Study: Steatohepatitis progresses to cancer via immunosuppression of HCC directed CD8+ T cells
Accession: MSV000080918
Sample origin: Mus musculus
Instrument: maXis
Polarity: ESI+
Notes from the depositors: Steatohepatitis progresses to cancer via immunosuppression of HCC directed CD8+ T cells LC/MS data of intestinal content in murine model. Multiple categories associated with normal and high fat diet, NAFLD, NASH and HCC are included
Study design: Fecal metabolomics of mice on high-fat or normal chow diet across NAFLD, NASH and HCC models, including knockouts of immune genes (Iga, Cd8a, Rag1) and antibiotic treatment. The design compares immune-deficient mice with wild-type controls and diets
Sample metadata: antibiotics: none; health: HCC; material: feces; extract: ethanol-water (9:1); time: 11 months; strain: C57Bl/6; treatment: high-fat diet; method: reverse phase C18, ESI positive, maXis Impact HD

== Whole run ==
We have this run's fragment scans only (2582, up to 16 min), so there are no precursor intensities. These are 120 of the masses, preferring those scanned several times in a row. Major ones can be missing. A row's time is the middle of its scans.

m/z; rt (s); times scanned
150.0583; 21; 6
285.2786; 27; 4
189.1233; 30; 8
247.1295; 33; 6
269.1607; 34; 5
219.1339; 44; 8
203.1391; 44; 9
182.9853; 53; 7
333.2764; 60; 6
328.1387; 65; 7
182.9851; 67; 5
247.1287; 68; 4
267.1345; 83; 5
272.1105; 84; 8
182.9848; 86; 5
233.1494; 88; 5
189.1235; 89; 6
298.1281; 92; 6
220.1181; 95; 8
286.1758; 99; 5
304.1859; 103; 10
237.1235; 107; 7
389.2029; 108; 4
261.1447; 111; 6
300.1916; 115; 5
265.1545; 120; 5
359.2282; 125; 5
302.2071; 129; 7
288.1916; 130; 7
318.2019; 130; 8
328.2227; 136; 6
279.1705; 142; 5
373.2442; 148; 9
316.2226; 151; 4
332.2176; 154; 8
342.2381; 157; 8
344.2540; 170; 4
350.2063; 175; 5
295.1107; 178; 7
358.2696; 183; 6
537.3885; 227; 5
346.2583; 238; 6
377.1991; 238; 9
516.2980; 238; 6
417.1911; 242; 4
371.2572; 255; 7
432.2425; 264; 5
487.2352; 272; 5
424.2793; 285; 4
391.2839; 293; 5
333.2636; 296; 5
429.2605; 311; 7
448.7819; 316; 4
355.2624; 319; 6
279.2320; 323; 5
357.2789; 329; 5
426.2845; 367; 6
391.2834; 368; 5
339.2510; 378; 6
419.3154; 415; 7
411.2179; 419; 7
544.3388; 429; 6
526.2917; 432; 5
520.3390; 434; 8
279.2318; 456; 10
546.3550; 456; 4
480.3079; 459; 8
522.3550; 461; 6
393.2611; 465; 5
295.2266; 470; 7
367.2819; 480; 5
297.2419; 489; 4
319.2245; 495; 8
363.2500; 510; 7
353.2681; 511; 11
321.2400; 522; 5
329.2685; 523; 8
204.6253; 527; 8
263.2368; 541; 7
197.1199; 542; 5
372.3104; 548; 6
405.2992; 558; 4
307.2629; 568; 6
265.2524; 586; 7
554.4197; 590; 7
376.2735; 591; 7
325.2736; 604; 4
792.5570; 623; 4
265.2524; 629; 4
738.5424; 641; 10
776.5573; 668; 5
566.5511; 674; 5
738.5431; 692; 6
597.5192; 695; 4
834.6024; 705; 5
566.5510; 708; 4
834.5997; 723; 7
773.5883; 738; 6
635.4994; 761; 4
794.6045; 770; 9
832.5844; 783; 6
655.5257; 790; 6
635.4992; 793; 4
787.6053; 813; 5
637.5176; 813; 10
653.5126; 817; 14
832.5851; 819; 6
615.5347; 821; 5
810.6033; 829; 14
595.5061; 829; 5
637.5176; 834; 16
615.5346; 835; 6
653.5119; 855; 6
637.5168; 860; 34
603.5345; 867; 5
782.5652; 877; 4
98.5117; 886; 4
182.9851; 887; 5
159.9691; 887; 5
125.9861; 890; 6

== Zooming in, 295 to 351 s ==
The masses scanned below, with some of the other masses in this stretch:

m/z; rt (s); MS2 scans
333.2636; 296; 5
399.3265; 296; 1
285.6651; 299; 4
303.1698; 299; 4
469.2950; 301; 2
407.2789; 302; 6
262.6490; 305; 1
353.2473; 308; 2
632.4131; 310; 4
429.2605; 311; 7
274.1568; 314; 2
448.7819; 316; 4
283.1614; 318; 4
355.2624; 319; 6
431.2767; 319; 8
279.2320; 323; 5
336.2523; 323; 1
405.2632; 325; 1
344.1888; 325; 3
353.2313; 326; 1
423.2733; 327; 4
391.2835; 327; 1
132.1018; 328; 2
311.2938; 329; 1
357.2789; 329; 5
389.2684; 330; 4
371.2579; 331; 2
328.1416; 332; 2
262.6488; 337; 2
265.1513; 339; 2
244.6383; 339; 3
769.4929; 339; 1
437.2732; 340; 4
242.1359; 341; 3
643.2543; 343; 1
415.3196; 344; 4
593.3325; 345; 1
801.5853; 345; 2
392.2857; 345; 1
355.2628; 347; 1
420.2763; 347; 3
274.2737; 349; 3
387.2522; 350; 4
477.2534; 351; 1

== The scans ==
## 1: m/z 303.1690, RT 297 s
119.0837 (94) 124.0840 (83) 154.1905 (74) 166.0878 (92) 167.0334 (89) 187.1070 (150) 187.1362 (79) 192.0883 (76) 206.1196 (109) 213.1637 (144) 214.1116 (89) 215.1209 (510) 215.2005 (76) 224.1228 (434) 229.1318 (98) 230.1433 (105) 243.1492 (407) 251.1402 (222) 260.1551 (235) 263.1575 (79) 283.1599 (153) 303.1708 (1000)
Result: Best ion formula, uncertain: C17H23N2O3+. A better scan would help confirm this.

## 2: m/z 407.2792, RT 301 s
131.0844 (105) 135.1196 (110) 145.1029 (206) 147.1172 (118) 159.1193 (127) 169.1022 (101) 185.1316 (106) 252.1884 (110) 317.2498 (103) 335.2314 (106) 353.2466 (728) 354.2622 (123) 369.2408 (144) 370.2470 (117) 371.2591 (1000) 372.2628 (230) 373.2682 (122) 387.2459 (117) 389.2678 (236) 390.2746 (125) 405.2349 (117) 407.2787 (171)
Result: The ion is C24H39O5+. Confidence 1.00. Likely class: Steroids and steroid derivatives.
Fragment ions: 131.0844 C10H11+; 147.1172 C11H15+; 185.1316 C14H17+; 353.2466 C24H33O2+; 371.2591 C24H35O3+; 389.2678 C24H37O4+; 390.2746 C24H38O4+•
Candidates, with the chance of each: CC(CCC(=O)O)C1CCC2C3C(O)C(O)C4CC(O)CCC4(C)C3CC(O)C12C as [M+H-H2O]+, p=0.08; 3alpha,12beta-Dihydroxy-11-oxo-5beta-cholan-24-oic Acid, CC(CCC(=O)O)C1CCC2C3CCC4CC(O)CCC4(C)C3C(=O)C(O)C12C as [M+H]+, p=0.04; CC(CCC(=O)O)C1CCC2C3C(CCC12C)C1(C)CCC(O)CC1(O)C3C=O as [M+H]+, p=0.03; none of these, p=0.85

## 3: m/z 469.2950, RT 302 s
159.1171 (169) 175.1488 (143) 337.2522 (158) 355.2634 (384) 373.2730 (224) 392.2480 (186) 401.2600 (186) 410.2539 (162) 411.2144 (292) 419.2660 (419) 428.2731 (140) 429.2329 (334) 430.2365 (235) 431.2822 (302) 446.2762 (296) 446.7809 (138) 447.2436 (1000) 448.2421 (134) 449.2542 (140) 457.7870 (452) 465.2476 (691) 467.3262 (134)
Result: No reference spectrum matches. Formula: undetermined. Precursor loses C5H8O4 to 337.2522. Fragments with one fitting formula: 159.1171 C12H15+.

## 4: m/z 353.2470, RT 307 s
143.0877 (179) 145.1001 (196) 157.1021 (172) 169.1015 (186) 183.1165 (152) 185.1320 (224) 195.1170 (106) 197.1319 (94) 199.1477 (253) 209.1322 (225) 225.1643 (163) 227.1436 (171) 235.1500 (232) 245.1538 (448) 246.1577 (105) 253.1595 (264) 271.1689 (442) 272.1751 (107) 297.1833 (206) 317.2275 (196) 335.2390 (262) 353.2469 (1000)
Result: The ion is C24H33O2+. Confidence 1.00. Likely class: Steroids and steroid derivatives.
Fragment ions: 145.1001 C11H13+; 169.1015 C13H13+; 183.1165 C14H15+; 185.1320 C14H17+; 195.1170 C15H15+; 197.1319 C15H17+; 199.1477 C15H19+; 209.1322 C16H17+; 225.1643 C17H21+; 227.1436 C16H19O+; 245.1538 C16H21O2+; 253.1595 C18H21O+; 271.1689 C18H23O2+; 353.2469 C24H33O2+ (precursor)

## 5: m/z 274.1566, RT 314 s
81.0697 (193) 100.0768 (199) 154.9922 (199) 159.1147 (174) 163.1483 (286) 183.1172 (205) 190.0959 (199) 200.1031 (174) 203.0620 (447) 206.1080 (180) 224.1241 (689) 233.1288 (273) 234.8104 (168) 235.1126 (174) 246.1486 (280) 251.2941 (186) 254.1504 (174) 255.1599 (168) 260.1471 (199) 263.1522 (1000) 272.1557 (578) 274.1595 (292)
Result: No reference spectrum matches. Formula: undetermined. Precursor loses HF to 254.1504. Fragments with one fitting formula: 163.1483 C12H19+, 81.0697 C6H9+.

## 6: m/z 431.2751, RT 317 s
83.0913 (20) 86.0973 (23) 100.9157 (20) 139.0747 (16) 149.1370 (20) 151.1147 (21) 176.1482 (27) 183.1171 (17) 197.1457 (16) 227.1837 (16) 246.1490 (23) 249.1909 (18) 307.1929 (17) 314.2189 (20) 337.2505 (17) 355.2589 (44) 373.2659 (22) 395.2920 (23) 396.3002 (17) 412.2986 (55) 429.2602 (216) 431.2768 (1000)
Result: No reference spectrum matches. Formula: undetermined.

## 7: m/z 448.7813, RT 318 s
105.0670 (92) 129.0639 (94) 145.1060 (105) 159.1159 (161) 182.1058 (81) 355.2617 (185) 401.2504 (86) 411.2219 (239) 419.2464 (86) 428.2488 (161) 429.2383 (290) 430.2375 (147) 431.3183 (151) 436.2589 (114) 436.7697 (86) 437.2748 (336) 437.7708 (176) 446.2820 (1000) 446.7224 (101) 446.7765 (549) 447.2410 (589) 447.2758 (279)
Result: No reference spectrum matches. Formula: undetermined.

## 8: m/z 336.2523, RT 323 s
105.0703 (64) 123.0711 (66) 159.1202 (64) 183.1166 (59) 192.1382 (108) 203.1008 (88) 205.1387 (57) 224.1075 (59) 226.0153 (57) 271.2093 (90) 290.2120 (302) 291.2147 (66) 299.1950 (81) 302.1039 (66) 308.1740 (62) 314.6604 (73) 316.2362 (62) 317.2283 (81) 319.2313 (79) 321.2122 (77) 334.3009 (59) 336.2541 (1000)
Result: The ion is C20H34NO3+.

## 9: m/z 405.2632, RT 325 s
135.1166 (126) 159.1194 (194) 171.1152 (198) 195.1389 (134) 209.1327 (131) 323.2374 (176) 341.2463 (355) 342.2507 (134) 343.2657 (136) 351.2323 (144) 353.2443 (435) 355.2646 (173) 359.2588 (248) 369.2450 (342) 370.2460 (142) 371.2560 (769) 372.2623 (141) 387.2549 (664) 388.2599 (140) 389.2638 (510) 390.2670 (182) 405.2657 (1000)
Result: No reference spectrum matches. Formula: undetermined. Precursor loses CH2O2 to 359.2588, 3 H2O to 351.2323, CH2O2 + H2O to 341.2463. Fragments with one fitting formula: 135.1166 C10H15+.

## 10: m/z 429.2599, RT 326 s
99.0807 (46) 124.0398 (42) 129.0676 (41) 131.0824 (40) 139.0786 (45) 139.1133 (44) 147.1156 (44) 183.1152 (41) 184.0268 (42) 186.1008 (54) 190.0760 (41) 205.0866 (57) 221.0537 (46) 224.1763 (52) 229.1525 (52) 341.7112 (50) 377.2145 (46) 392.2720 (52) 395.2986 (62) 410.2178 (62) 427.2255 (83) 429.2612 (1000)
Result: Best ion formula, uncertain: C24H38NaO5+. A better scan would help confirm this.

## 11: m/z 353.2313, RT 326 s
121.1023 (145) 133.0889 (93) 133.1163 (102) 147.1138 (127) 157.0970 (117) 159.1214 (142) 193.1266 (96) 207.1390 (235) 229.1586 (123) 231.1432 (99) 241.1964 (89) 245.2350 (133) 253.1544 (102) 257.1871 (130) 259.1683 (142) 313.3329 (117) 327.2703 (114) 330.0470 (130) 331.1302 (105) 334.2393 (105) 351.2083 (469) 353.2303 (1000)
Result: Best ion formula, uncertain: C20H33O5+. Much of the strong signal is not assigned to this ion.

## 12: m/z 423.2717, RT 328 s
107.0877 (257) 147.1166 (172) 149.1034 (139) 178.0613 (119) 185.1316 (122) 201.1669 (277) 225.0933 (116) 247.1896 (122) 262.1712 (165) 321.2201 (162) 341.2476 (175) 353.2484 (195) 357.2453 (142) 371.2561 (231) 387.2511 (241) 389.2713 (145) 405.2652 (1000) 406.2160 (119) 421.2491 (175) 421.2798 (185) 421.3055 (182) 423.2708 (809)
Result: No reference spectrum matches. Formula: undetermined. Precursor loses 2 H2O to 387.2511. Fragments with one fitting formula: 147.1166 C11H15+.

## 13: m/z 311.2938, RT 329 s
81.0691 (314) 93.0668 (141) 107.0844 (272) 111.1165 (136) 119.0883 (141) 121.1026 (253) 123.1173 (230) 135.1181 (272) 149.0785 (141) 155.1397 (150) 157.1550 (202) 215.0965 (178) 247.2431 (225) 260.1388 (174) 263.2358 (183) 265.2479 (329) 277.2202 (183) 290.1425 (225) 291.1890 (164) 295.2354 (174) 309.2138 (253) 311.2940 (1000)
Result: Best ion formula, uncertain: C20H39O2+. Much of the strong signal is not assigned to this ion.

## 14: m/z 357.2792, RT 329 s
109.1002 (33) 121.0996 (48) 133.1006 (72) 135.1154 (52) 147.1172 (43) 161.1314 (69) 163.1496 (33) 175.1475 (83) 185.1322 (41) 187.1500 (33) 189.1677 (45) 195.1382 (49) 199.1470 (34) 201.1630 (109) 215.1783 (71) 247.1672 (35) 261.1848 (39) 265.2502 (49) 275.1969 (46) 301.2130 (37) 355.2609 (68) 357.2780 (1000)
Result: The ion is C24H37O2+. Confidence 0.97.
Fragment ions: 109.1002 C8H13+; 133.1006 C10H13+; 147.1172 C11H15+; 161.1314 C12H17+; 175.1475 C13H19+; 185.1322 C14H17+; 195.1382 C12H19O2+; 199.1470 C15H19+; 201.1630 C15H21+; 215.1783 C16H23+; 261.1848 C17H25O2+; 357.2780 C24H37O2+ (precursor)

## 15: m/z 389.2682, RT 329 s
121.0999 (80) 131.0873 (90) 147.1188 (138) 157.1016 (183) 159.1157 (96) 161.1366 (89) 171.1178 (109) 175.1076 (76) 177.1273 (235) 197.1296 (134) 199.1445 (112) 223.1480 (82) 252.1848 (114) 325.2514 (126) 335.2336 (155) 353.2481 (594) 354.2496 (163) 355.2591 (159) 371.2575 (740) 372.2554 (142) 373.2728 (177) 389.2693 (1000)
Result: The ion is C24H37O4+. Confidence 1.00. Likely class: Steroids and steroid derivatives.
Fragment ions: 157.1016 C12H13+; 159.1157 C12H15+; 177.1273 C12H17O+; 325.2514 C23H33O+; 353.2481 C24H33O2+; 371.2575 C24H35O3+; 389.2693 C24H37O4+ (precursor)

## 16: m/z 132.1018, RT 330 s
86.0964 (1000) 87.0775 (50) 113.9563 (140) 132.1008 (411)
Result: Likely formula C6H13NO2 ([M+H]+, ion C6H14NO2+). Confidence 0.96. Likely class: Carboxylic acids and derivatives.
Fragment ions: 86.0964 C5H12N+; 132.1008 C6H14NO2+ (precursor)

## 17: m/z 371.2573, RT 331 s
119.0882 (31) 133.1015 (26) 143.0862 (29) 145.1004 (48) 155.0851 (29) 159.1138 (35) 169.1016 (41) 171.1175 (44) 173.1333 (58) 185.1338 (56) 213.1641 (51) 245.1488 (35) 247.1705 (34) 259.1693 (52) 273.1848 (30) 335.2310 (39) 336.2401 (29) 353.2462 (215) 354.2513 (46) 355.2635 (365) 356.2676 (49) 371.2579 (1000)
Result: The ion is C24H35O3+.

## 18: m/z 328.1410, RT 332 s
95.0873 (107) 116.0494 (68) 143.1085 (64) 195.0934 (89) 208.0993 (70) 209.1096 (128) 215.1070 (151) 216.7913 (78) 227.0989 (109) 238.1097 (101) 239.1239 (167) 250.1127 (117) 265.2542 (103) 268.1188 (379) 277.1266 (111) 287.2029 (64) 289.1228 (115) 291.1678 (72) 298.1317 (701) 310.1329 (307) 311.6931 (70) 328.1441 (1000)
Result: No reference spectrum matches. Formula: undetermined. Precursor loses CH2O to 298.1317, C2H4O2 to 268.1188. Fragments with one fitting formula: 116.0494 C8H6N+.

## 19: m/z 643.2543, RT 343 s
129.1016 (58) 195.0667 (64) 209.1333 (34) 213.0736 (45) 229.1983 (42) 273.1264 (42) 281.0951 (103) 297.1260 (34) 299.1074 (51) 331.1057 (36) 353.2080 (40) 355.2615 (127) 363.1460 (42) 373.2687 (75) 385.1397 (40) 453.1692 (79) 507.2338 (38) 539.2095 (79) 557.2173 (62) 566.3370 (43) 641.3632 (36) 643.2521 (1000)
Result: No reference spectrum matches. Formula: undetermined.

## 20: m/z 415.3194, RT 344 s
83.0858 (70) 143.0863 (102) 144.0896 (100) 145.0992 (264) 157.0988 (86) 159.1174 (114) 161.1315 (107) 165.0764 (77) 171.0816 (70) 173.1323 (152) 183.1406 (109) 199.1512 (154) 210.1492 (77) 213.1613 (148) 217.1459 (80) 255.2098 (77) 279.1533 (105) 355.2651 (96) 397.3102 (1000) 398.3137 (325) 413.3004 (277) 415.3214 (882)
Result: Likely formula C27H42O3 ([M+H]+, ion C27H43O3+). Confidence 0.72.
Fragment ions: 83.0858 C6H11+; 143.0863 C11H11+; 159.1174 C12H15+; 161.1315 C12H17+; 173.1323 C13H17+; 255.2098 C19H27+; 397.3102 C27H41O2+; 415.3214 C27H43O3+ (precursor)

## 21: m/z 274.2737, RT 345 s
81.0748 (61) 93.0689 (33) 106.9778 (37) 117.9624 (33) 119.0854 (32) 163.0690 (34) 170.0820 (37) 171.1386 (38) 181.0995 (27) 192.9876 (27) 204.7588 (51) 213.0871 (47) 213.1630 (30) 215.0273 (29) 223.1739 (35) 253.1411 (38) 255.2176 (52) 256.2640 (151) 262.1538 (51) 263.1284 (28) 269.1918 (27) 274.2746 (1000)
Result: The ion is C16H36NO2+.

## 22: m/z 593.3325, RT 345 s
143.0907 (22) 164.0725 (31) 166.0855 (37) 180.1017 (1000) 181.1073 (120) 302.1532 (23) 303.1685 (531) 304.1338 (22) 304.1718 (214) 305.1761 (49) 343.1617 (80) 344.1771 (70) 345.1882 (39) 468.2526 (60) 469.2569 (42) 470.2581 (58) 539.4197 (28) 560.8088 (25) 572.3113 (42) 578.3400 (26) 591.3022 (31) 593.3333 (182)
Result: Tentatively Urobilinogen, CCC1=C(C)C(Cc2[nH]c(Cc3[nH]c(CC4NC(=O)C(C)=C4CC)c(C)c3CCC(=O)O)c(CCC(=O)O)c2C)NC1=O (C33H44N4O6, [M+H]+). Confidence 0.62. Likely class: Tetrapyrroles and derivatives.
Fragment ions: 180.1017 C10H14NO2+; 343.1617 C14H23N4O6+; 468.2526 C31H34NO3+; 593.3333 C33H45N4O6+ (precursor)
Candidates for C33H44N4O6 [M+H]+, with the chance of each: Urobilinogen, CCC1=C(C)C(Cc2[nH]c(Cc3[nH]c(CC4NC(=O)C(C)=C4CC)c(C)c3CCC(=O)O)c(CCC(=O)O)c2C)NC1=O, p=0.62; CCC1=C(C)C(Cc2[nH]c(Cc3[nH]c(CC4NC(=O)C(CC)=C4C)c(C)c3CCC(=O)O)c(CCC(=O)O)c2C)NC1=O, p=0.06; none of these, p=0.32

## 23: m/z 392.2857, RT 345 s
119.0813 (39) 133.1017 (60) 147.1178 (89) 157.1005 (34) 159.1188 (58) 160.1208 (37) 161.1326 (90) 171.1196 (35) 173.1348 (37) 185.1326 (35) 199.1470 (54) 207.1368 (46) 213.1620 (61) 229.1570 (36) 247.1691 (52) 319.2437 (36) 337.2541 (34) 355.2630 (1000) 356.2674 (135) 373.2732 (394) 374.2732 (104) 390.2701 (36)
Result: Best ion formula, uncertain: C24H39O4+. What was isolated is the M+1 isotope of that ion. Confidence 0.59.

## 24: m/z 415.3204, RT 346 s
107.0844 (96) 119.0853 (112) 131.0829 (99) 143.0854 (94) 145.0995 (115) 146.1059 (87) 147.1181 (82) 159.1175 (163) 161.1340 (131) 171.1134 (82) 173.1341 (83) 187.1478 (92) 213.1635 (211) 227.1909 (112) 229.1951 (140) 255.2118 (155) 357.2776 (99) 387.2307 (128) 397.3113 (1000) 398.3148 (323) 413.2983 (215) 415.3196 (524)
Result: The ion is C27H43O3+. Confidence 1.00. Likely class: Steroids and steroid derivatives.
Fragment ions: 107.0844 C8H11+; 119.0853 C9H11+; 143.0854 C11H11+; 159.1175 C12H15+; 187.1478 C14H19+; 213.1635 C16H21+; 229.1951 C17H25+; 357.2776 C24H37O2+; 397.3113 C27H41O2+; 415.3196 C27H43O3+ (precursor)

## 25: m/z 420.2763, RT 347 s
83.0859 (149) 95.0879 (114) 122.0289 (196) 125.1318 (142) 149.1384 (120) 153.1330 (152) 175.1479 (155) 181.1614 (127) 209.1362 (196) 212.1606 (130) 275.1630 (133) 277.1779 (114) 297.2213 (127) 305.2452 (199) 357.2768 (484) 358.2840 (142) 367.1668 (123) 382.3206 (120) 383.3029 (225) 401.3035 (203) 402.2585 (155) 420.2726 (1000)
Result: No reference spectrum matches. Formula: undetermined. Fragments with one fitting formula: 125.1318 C9H17+, 83.0859 C6H11+.

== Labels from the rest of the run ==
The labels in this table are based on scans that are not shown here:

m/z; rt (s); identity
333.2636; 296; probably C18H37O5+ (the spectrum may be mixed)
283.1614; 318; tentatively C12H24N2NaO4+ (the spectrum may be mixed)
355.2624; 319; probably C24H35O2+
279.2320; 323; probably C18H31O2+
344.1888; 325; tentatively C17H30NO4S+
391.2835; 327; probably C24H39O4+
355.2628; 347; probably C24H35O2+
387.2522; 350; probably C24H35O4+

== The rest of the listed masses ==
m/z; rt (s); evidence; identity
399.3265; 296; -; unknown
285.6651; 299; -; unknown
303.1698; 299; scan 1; tentatively C17H23N2O3+
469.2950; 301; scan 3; unknown
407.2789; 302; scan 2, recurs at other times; C24H39O5+ (perhaps background, or a peak's tail)
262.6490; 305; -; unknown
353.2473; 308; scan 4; C24H33O2+
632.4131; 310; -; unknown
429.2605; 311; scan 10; tentatively C24H38NaO5+
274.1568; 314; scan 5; unknown
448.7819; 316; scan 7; unknown
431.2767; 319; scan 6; unknown
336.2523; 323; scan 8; probably C20H34NO3+
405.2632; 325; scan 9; unknown
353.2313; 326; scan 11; tentatively C20H33O5+ (the spectrum may be mixed)
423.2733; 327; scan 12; unknown
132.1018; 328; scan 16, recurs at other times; probably C6H13NO2 [M+H]+ (perhaps background, or a peak's tail)
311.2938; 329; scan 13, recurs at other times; tentatively C20H39O2+ (the spectrum may be mixed) (perhaps background, or a peak's tail)
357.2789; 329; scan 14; C24H37O2+
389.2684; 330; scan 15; C24H37O4+
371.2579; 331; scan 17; probably C24H35O3+
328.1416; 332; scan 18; unknown
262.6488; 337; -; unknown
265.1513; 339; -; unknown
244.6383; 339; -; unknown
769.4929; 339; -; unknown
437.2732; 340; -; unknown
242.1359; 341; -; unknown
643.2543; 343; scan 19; unknown
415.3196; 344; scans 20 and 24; probably C27H42O3 [M+H]+
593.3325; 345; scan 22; tentatively Urobilinogen, C33H44N4O6 [M+H]+
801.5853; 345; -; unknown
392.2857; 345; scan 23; perhaps an isotope peak of C24H39O4+
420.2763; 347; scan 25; unknown
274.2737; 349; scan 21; probably C16H36NO2+
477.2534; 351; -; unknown